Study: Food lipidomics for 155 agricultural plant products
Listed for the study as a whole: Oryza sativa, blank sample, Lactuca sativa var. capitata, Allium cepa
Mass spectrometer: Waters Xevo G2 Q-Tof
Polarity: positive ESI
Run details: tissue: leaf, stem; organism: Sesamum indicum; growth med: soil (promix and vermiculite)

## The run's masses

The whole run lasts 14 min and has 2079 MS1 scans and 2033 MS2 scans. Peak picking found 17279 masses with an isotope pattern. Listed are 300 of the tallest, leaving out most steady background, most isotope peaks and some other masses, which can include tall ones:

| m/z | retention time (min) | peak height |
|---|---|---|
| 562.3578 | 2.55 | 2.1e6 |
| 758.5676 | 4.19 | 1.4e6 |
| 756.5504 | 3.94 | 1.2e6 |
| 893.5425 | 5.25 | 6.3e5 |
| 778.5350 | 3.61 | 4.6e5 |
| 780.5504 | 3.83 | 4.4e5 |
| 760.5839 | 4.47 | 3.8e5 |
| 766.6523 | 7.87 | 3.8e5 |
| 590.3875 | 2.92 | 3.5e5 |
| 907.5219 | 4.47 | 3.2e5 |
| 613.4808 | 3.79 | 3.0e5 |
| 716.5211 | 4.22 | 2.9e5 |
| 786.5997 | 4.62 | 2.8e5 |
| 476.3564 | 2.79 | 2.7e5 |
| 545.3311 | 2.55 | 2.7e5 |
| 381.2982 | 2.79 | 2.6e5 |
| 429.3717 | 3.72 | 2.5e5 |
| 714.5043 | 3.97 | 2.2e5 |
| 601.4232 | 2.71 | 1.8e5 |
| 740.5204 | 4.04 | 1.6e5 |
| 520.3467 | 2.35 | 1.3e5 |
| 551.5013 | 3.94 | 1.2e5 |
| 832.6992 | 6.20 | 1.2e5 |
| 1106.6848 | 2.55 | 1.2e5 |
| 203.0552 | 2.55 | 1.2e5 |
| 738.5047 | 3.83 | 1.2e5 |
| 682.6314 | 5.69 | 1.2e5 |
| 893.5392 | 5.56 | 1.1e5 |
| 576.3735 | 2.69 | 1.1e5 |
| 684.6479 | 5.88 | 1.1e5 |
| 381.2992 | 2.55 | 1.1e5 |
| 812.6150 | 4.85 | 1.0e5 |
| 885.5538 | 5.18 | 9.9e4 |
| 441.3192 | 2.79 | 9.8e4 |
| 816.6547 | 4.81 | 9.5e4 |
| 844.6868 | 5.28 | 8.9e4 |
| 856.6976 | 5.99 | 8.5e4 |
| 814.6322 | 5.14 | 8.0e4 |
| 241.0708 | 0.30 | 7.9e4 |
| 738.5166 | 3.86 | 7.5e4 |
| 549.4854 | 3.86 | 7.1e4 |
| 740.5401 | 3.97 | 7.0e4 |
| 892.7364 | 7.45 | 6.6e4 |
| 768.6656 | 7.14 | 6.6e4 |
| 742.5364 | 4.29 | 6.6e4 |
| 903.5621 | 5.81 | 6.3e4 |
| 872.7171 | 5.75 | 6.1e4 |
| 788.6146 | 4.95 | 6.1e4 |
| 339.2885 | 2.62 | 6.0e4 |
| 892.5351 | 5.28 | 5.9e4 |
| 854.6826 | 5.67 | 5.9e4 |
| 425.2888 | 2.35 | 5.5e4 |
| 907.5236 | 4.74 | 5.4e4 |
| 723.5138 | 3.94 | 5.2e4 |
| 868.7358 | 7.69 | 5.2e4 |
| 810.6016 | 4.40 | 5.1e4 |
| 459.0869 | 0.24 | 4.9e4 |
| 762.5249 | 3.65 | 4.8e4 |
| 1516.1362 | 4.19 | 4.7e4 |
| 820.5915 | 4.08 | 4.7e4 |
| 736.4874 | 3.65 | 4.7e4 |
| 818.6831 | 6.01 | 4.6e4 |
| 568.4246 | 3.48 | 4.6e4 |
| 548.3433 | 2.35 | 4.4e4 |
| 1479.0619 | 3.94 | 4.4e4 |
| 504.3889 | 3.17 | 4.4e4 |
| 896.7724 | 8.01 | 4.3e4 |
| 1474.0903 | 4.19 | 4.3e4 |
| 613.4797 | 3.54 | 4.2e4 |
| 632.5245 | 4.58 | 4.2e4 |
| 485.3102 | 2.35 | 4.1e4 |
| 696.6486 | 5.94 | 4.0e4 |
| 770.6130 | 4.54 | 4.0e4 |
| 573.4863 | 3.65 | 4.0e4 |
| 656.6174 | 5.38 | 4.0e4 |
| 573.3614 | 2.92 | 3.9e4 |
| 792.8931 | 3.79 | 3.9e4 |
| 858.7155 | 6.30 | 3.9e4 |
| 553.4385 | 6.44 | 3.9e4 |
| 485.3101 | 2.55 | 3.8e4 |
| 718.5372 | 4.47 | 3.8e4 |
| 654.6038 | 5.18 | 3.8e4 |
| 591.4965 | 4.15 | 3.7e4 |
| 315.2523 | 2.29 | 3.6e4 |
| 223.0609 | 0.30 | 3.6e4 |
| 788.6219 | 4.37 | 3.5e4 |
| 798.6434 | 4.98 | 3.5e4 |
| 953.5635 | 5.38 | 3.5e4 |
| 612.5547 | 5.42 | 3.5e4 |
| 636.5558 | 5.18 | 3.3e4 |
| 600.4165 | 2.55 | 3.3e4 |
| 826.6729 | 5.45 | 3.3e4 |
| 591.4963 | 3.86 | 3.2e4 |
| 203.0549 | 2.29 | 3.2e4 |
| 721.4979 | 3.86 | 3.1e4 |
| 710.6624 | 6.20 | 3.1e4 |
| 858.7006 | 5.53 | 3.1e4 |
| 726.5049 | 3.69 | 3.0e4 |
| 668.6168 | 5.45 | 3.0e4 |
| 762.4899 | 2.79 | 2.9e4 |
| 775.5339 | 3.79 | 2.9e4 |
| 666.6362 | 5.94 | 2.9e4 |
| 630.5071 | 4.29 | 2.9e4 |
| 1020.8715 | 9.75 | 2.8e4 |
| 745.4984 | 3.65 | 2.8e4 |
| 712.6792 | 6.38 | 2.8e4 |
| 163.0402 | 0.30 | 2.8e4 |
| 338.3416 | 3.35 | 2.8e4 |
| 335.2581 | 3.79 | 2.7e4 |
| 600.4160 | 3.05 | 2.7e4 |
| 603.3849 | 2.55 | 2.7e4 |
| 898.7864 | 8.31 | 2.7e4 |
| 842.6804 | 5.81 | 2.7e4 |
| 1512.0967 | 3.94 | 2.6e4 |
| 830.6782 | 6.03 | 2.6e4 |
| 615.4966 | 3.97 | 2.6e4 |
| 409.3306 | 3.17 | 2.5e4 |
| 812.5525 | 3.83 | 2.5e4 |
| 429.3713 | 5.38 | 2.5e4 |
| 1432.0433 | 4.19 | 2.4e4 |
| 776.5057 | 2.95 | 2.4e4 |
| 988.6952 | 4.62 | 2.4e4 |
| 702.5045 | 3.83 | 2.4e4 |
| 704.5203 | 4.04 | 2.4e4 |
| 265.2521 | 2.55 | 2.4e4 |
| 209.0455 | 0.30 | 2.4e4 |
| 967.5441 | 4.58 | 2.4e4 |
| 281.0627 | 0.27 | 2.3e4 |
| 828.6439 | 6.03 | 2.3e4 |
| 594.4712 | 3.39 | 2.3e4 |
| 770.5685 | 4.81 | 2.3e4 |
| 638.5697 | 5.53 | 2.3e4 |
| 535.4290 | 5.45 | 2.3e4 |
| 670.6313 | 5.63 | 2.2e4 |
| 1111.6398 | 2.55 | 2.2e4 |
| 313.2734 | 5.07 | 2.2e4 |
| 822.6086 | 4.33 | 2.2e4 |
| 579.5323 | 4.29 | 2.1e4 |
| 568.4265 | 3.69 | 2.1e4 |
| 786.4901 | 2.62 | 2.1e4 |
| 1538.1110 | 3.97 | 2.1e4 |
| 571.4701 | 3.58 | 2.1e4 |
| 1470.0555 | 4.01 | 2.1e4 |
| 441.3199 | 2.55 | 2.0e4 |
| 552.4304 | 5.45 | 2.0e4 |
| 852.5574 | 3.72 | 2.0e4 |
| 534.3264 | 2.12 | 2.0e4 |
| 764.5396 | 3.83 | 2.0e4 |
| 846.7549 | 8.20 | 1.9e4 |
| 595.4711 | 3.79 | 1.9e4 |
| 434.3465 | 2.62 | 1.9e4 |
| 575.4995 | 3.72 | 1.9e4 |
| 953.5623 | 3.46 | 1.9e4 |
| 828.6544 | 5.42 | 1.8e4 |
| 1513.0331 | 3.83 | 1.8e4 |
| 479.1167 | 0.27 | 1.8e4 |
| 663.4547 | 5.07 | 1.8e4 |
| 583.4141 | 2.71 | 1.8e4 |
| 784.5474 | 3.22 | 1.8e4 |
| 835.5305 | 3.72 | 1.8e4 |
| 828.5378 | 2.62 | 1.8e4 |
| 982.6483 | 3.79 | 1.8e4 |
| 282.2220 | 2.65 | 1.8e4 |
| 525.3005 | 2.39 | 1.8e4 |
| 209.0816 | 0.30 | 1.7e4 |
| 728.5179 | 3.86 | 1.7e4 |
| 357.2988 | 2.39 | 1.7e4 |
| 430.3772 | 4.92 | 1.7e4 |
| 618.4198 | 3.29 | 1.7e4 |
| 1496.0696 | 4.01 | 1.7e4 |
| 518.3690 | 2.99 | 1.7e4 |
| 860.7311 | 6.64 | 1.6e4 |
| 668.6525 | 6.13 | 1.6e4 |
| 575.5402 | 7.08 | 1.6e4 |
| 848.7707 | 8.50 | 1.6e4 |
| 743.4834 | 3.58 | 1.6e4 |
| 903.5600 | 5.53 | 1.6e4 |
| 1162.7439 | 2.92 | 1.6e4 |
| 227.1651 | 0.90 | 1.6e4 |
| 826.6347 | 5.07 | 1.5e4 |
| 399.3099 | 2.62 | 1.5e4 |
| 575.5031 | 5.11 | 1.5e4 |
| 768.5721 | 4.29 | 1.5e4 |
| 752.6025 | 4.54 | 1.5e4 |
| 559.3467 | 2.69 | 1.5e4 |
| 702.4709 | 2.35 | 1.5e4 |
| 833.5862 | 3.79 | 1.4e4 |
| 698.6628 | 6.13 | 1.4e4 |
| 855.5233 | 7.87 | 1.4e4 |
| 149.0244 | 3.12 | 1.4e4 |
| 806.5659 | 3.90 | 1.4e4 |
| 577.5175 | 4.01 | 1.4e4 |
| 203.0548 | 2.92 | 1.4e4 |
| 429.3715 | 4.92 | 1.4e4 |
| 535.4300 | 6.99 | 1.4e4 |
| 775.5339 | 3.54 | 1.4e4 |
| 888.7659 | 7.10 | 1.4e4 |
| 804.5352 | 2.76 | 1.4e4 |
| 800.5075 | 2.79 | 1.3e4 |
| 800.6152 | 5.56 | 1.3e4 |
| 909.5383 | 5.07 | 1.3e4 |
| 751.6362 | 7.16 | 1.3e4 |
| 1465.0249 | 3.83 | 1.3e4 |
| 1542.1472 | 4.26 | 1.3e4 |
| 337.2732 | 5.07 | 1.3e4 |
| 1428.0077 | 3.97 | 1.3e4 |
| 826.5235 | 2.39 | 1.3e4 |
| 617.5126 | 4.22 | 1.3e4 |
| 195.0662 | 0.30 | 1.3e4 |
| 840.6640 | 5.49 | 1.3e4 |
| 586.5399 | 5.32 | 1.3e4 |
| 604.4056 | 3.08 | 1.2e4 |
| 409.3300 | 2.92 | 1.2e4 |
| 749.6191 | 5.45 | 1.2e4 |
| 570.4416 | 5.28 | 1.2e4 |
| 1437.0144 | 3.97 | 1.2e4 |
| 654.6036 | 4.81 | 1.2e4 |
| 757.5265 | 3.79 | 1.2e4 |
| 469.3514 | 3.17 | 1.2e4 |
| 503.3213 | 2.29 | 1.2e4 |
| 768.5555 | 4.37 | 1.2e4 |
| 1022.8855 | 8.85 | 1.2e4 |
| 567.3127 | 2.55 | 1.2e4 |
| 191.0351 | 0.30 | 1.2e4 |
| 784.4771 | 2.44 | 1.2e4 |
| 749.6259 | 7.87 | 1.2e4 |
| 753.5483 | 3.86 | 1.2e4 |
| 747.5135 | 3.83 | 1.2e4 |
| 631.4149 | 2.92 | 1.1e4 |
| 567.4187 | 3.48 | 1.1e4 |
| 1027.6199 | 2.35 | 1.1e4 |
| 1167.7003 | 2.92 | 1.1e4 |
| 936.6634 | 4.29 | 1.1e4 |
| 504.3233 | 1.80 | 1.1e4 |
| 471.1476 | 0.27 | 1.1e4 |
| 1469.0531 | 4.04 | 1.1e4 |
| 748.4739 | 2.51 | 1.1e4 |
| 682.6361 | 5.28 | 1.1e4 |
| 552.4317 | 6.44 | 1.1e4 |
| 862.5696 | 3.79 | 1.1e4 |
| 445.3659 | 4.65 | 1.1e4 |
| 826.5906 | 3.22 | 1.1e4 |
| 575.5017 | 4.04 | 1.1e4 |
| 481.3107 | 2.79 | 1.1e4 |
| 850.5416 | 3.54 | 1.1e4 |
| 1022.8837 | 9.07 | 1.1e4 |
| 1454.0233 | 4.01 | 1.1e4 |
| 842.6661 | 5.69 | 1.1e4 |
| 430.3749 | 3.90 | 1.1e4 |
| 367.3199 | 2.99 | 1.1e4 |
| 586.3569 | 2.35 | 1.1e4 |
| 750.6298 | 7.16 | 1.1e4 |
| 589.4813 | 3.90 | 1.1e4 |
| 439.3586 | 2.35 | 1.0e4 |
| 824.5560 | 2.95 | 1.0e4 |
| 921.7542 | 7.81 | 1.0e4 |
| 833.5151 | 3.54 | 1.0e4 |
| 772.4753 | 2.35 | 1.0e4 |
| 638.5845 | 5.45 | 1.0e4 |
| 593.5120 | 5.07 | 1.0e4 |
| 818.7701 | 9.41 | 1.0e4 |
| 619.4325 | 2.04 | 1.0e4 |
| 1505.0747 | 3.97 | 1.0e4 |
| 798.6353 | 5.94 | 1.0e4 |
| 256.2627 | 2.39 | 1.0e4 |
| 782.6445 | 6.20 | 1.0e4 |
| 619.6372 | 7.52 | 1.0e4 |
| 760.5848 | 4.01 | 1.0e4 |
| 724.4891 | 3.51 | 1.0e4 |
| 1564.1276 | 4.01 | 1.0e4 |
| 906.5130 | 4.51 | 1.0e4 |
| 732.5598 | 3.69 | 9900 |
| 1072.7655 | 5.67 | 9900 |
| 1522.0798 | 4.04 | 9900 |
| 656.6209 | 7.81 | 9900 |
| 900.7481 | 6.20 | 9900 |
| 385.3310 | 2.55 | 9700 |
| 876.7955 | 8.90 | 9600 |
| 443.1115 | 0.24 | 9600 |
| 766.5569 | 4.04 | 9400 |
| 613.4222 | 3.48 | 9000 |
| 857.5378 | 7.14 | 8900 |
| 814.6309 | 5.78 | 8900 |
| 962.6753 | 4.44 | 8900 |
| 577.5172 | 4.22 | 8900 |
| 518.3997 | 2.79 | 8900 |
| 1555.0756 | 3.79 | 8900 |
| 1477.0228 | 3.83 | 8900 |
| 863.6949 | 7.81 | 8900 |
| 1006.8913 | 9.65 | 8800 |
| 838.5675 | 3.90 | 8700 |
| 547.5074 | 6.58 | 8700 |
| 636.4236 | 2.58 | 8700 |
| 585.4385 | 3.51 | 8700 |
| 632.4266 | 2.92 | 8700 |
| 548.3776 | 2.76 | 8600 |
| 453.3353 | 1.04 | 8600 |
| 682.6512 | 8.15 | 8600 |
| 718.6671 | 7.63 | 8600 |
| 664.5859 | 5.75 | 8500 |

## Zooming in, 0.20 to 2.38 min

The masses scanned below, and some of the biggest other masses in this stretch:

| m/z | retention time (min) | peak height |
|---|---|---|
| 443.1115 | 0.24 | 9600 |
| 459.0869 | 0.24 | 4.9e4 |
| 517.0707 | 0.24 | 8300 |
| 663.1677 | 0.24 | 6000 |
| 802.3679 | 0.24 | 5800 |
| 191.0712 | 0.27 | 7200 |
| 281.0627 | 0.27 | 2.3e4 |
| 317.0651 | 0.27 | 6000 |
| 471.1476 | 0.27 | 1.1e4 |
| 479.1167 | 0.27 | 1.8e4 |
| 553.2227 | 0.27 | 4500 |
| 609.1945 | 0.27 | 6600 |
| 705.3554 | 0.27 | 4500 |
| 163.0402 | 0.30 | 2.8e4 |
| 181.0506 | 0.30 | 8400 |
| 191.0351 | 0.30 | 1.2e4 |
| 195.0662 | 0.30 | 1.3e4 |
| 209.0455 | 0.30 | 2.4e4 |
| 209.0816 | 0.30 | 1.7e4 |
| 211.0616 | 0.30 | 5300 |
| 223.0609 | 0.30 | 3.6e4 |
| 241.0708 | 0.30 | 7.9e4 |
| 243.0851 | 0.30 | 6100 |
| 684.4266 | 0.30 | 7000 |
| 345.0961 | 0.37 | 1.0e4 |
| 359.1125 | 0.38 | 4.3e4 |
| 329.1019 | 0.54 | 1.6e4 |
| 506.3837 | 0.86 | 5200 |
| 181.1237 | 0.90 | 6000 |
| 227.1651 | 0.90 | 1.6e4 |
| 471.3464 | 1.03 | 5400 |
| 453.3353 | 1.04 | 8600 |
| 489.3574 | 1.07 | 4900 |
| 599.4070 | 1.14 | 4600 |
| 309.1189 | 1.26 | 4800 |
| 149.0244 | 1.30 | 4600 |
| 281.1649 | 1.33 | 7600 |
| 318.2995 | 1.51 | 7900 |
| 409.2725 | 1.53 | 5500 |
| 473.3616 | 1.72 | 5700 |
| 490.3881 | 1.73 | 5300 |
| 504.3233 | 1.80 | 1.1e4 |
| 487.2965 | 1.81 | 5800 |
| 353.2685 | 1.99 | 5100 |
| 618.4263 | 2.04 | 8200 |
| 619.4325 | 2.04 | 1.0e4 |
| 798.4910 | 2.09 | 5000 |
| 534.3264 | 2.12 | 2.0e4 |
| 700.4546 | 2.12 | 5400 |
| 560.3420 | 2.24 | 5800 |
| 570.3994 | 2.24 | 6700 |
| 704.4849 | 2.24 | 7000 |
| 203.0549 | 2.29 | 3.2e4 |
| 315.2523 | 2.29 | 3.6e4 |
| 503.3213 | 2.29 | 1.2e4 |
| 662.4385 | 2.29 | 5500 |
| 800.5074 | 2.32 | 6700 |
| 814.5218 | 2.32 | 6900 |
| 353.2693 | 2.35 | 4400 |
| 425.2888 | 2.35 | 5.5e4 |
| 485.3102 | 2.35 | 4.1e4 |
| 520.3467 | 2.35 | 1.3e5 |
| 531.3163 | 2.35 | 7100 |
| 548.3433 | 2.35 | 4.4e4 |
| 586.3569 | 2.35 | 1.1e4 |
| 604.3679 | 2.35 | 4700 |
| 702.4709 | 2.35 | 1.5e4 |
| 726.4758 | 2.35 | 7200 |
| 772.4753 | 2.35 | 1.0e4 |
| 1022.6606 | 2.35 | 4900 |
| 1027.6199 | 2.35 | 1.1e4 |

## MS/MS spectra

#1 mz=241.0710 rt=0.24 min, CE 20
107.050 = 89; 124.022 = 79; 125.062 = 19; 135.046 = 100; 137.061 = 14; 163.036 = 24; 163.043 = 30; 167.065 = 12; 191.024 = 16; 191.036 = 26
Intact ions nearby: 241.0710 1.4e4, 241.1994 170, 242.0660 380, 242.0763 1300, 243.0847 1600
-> Composition C11H13O6+; not identified further. A better scan would help confirm this.

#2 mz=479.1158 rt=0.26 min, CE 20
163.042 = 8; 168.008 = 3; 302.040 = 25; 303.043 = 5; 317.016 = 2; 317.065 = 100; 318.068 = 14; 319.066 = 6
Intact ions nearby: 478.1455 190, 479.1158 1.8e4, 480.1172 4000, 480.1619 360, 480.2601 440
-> Ion formula probably C22H23O12+. Likely class: Flavonoids. A better scan would help confirm this.
Peak formulas, by exact mass: 317.065 = C16H13O7+ | 319.066 = C12H15O10+

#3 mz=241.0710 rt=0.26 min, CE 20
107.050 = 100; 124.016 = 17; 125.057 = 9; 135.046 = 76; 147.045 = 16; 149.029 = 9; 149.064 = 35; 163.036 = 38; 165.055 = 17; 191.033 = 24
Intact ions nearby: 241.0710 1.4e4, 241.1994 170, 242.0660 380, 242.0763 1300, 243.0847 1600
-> Ion formula probably C11H13O6+. A better scan would help confirm this.

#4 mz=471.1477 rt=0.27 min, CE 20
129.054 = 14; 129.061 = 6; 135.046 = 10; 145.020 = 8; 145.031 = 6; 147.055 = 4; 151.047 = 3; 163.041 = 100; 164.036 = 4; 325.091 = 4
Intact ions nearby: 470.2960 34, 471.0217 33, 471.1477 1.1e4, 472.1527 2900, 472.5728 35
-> Ion formula probably C21H27O12+. Much of the strong signal is not assigned to this ion.

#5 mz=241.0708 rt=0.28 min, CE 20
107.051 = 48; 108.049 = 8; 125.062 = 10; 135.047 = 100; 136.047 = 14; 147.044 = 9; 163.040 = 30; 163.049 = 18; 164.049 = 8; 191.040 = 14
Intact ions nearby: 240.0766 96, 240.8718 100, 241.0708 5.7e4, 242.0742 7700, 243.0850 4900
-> Composition C11H13O6+; not identified further. A better scan would help confirm this. Much of the strong signal is not assigned to this ion.

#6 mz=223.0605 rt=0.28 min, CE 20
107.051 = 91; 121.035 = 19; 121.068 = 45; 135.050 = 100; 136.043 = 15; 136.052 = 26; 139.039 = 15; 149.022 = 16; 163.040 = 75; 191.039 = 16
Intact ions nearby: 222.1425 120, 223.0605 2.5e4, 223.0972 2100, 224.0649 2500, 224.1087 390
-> Ion formula probably C11H11O5+. Much of the strong signal is not assigned to this ion.

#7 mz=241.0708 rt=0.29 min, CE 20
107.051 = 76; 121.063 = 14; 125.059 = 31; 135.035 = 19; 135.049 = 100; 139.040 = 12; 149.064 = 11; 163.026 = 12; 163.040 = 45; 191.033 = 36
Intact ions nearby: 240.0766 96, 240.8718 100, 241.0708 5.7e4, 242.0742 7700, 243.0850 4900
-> Ion formula probably C11H13O6+. A better scan would help confirm this. Much of the strong signal is not assigned to this ion.

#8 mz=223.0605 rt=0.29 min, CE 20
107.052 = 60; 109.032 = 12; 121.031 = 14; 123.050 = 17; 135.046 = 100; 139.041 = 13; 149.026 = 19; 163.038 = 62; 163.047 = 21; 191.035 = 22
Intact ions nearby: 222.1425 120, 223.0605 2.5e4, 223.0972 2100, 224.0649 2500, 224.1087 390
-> Ion formula probably C11H11O5+. Another ion of the same compound would help confirm this. Much of the strong signal is not assigned to this ion.

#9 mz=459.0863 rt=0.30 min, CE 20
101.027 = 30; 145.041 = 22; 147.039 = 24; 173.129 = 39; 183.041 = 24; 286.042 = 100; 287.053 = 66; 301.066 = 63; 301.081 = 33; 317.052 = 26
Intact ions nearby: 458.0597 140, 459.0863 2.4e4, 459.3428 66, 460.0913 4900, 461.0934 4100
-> Formula: undetermined. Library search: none.

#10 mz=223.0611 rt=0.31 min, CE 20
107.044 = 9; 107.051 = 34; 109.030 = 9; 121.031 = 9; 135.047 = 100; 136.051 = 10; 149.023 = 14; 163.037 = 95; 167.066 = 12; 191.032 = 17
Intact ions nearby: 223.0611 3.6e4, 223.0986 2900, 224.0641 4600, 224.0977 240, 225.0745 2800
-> Ion formula probably C11H11O5+. Another ion of the same compound would help confirm this. Much of the strong signal is not assigned to this ion.

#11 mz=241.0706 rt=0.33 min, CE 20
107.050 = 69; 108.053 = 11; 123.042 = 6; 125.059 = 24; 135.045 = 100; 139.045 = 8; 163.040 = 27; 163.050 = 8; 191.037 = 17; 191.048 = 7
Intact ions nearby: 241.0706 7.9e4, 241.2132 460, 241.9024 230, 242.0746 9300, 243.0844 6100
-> Composition C11H13O6+; not identified further. A better scan would help confirm this.

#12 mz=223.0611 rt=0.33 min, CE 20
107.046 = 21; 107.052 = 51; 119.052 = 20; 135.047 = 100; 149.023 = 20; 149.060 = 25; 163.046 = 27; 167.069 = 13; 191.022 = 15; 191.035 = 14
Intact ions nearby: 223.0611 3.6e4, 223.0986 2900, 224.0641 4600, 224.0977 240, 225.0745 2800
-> Composition C11H11O5+; not identified further. Another ion of the same compound would help confirm this. Much of the strong signal is not assigned to this ion.

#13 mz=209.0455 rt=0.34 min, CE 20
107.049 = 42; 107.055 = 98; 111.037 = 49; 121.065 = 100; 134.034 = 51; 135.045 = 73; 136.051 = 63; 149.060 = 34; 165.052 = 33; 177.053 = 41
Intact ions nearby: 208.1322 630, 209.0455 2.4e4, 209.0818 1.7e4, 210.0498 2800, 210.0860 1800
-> Composition C10H9O5+; not identified further. A better scan would help confirm this.

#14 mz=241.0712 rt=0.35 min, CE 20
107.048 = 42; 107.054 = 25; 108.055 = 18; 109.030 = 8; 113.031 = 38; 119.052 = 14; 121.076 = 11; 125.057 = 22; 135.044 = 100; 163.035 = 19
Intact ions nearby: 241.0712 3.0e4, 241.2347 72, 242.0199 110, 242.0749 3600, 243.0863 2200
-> Composition C11H13O6+; not identified further. A better scan would help confirm this. Much of the strong signal is not assigned to this ion.

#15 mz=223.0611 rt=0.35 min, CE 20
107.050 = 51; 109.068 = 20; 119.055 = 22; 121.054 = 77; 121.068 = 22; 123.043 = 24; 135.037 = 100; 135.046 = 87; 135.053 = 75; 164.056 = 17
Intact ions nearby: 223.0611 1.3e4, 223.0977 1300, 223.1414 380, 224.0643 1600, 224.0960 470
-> Ion formula probably C11H11O5+. Another ion of the same compound would help confirm this. Much of the strong signal is not assigned to this ion.

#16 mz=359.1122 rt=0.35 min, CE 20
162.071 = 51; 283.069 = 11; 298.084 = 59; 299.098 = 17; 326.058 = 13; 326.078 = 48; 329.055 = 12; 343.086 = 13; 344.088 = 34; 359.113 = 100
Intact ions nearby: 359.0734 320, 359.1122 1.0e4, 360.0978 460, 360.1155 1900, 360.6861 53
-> Composition C19H19O7+; not identified further.
Possible structures for C19H18O7 [M+H]+ (probability): COc1cc(OC)c2c(=O)c(O)c(-c3ccc(OC)c(OC)c3)oc2c1 (0.11) | 8-Hydroxy-5,7,3',4'-tetramethoxy-4-phenylcoumarin, COc1ccc(-c2cc(=O)oc3c(O)c(OC)cc(OC)c23)cc1OC (0.06) | 5,7,3'-Trihydroxy-4',5'-dimethoxy-6,8-dimethylflavone, COc1cc(-c2cc(=O)c3c(O)c(C)c(O)c(C)c3o2)cc(O)c1OC (0.04) | COc1ccc(-c2oc3cc(OC)c(OC)c(O)c3c(=O)c2C)cc1O (0.04) | other (0.75)
Peak formulas, by exact mass: 298.084 = C17H14O5+• | 326.078 = C18H14O6+• | 344.088 = C18H16O7+• | 359.113 = C19H19O7+ precursor

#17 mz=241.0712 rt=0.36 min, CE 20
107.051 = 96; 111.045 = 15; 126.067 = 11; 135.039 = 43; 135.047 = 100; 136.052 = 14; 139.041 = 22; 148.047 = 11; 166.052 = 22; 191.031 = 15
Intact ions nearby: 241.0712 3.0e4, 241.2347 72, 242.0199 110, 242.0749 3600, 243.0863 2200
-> Ion formula probably C11H13O6+. Much of the strong signal is not assigned to this ion.

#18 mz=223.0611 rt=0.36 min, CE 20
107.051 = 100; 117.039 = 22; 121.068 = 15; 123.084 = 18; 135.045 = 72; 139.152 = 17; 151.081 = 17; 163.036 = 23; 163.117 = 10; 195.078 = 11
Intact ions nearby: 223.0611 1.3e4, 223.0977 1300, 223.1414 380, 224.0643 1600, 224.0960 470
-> Ion formula probably C11H11O5+. Another ion of the same compound would help confirm this. Much of the strong signal is not assigned to this ion.

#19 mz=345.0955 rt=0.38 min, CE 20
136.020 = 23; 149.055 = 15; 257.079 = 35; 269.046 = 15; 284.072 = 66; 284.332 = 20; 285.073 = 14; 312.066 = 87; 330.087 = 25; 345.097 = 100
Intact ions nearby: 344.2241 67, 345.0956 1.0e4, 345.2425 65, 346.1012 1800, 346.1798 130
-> Ion formula probably C18H17O7+. A better scan would help confirm this. Much of the strong signal is not assigned to this ion.

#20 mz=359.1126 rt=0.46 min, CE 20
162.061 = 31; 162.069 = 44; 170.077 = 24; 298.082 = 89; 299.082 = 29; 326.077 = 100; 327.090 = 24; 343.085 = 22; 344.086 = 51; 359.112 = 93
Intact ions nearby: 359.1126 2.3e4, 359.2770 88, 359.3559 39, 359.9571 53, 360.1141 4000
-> C19H19O7+; most likely C19H18O7 as [M+H]+. No structure assigned.

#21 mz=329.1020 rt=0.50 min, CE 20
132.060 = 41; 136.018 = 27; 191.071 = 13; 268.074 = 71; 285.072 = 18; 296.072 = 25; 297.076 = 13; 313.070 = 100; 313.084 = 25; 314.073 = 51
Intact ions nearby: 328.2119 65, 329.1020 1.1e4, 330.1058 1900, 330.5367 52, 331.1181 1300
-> C18H17O6+; most likely C18H16O6 as [M+H]+. No structure assigned.

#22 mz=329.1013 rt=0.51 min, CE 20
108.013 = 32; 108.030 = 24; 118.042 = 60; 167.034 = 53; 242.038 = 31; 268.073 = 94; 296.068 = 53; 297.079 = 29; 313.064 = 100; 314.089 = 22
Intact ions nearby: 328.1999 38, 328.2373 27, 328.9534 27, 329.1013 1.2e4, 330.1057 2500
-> Formula: undetermined. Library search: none.

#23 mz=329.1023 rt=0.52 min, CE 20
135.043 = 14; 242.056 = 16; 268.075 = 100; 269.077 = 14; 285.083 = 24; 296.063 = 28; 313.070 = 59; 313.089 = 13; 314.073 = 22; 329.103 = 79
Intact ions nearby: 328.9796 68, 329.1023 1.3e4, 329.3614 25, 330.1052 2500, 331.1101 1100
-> C18H17O6+; most likely C18H16O6 as [M+H]+. No structure assigned.

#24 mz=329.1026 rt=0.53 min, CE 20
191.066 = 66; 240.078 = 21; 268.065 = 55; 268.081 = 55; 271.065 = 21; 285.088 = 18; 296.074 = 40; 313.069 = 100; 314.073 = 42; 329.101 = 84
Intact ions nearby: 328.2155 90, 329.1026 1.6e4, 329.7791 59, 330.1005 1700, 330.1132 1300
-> C18H17O6+; most likely C18H16O6 as [M+H]+. No structure assigned. Much of the strong signal is not assigned to this ion.

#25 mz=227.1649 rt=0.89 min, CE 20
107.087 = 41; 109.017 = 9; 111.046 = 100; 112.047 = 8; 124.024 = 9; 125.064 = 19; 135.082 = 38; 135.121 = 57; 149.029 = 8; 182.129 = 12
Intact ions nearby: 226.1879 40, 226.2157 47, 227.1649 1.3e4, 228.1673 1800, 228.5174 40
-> Ion formula probably C13H23O3+. A better scan would help confirm this. Much of the strong signal is not assigned to this ion.

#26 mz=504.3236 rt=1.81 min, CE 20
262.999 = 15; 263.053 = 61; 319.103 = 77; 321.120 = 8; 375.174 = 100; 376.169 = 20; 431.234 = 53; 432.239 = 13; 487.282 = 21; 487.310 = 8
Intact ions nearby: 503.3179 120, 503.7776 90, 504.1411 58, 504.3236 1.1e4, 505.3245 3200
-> Ion formula probably C29H47NO4P+. Another ion of the same compound would help confirm this.

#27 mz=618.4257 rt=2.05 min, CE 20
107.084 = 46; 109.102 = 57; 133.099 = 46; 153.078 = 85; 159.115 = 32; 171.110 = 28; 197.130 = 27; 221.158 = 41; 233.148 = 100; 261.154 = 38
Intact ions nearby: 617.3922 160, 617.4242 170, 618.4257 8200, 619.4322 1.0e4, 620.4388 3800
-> Fragments with one fitting formula: 109.102 C8H13+. Formula: undetermined. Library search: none.

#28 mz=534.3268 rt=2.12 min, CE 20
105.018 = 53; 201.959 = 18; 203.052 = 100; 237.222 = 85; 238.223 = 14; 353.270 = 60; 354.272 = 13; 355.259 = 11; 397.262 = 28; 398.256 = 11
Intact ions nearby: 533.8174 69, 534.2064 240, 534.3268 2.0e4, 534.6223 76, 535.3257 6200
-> Ion formula probably C26H48NO10+. A better scan would help confirm this.
Peak formulas, by exact mass: 105.018 = C3H5O4+ | 237.222 = C16H29O+ | 353.270 = C21H37O4+ | 397.262 = C25H35NO3+•

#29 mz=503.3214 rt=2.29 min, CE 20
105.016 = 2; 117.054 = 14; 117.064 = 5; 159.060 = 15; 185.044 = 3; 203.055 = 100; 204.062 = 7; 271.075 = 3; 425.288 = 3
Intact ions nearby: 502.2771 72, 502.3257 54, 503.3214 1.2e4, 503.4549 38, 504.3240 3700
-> Ion formula probably C26H47O9+. Another ion of the same compound would help confirm this.
Peak formulas, by exact mass: 203.055 = C8H11O6+

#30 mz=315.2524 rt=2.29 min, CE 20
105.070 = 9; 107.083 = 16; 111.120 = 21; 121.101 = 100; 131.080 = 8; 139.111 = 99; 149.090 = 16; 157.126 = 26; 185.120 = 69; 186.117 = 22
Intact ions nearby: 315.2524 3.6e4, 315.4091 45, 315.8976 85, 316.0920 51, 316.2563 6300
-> Composition C18H35O4+; not identified further. A better scan would help confirm this.

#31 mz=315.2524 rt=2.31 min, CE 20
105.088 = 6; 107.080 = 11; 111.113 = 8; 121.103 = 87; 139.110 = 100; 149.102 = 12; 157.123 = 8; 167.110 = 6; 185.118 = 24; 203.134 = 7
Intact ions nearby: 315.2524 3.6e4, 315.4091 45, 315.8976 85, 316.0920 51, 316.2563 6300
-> Composition C18H35O4+; not identified further.

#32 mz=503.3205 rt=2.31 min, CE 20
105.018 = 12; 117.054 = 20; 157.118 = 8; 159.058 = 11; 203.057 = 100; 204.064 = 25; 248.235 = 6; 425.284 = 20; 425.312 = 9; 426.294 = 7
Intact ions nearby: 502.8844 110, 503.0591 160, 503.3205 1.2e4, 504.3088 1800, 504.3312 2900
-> Ion formula probably C26H47O9+. Another ion of the same compound would help confirm this.

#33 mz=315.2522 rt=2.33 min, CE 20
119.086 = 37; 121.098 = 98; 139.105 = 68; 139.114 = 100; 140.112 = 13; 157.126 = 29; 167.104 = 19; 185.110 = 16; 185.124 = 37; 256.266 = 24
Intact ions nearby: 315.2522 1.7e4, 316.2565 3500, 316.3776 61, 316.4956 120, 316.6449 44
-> C18H35O4+; most likely C18H34O4 as [M+H]+. No structure assigned. Much of the strong signal is not assigned to this ion.

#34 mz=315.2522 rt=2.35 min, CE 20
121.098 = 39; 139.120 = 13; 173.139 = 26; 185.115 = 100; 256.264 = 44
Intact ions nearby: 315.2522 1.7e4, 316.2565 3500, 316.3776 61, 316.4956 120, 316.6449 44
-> Composition C18H35O4+; not identified further. A better scan would help confirm this. Much of the strong signal is not assigned to this ion.

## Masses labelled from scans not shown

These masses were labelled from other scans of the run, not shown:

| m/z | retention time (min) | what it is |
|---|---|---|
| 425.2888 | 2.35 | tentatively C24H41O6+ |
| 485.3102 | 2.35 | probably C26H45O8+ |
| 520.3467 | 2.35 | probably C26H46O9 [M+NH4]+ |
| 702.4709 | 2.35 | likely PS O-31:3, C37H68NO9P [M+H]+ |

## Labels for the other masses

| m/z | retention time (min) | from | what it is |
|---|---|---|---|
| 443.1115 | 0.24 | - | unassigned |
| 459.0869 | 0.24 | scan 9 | unassigned |
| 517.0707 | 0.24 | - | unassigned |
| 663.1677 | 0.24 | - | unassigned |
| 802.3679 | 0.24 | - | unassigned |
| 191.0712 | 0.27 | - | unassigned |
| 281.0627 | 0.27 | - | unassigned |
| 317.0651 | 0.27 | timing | probably an in-source fragment of the molecule that gives 479.1167 (tentatively C22H23O12+) |
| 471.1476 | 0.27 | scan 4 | tentatively C21H27O12+ (the spectrum may be mixed) |
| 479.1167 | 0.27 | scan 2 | tentatively C22H23O12+ |
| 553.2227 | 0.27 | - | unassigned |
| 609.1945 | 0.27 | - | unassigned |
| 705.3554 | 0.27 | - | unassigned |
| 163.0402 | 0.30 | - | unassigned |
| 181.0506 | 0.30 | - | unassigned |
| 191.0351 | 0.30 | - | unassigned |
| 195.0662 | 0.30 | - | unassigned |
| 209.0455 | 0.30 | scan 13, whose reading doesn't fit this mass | unassigned |
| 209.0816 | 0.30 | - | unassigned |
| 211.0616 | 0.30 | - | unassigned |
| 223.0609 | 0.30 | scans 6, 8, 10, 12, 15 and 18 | tentatively C11H11O5+ (the spectrum may be mixed) |
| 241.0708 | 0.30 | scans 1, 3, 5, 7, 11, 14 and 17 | probably C11H13O6+ |
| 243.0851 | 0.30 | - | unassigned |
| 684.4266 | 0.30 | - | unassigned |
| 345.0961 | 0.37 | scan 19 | tentatively C18H17O7+ (the spectrum may be mixed) |
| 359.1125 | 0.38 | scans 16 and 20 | probably C19H18O7 [M+H]+ |
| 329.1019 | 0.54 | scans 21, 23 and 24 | probably C18H16O6 [M+H]+ |
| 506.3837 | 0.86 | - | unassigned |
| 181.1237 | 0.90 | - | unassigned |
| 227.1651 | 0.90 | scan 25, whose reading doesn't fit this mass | unassigned |
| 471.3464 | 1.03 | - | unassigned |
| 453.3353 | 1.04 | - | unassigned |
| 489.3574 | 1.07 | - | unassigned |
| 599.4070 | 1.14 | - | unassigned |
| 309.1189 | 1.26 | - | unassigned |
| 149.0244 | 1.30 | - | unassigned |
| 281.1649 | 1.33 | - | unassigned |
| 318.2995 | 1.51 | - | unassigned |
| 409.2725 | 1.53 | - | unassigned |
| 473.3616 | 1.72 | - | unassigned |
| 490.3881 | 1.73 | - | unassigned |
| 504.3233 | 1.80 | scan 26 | tentatively C29H47NO4P+ |
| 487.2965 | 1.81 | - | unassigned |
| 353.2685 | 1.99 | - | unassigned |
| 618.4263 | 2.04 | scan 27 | unassigned |
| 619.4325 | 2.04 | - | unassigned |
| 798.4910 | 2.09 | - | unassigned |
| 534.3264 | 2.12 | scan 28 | tentatively C26H48NO10+ |
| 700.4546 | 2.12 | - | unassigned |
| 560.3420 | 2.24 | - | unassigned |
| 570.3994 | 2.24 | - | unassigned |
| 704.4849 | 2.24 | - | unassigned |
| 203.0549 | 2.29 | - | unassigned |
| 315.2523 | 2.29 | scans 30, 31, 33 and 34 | probably C18H34O4 [M+H]+ (the spectrum may be mixed) |
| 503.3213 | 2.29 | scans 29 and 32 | tentatively C26H47O9+ |
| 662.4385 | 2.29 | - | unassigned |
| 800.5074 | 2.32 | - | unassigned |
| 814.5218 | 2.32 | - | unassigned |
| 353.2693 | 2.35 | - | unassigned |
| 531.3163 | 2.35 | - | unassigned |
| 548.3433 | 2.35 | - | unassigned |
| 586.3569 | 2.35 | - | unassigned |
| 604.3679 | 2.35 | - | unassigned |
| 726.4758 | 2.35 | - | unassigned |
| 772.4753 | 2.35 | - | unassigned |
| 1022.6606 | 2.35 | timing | probably [2M+NH4]+ of the molecule that gives 520.3467 (C26H46O9) |
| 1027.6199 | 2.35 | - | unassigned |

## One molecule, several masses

- At 2.35 min, 2 masses probably come from one molecule, C26H46O9: 520.3467 [M+NH4]+ and 1022.6606 [2M+NH4]+.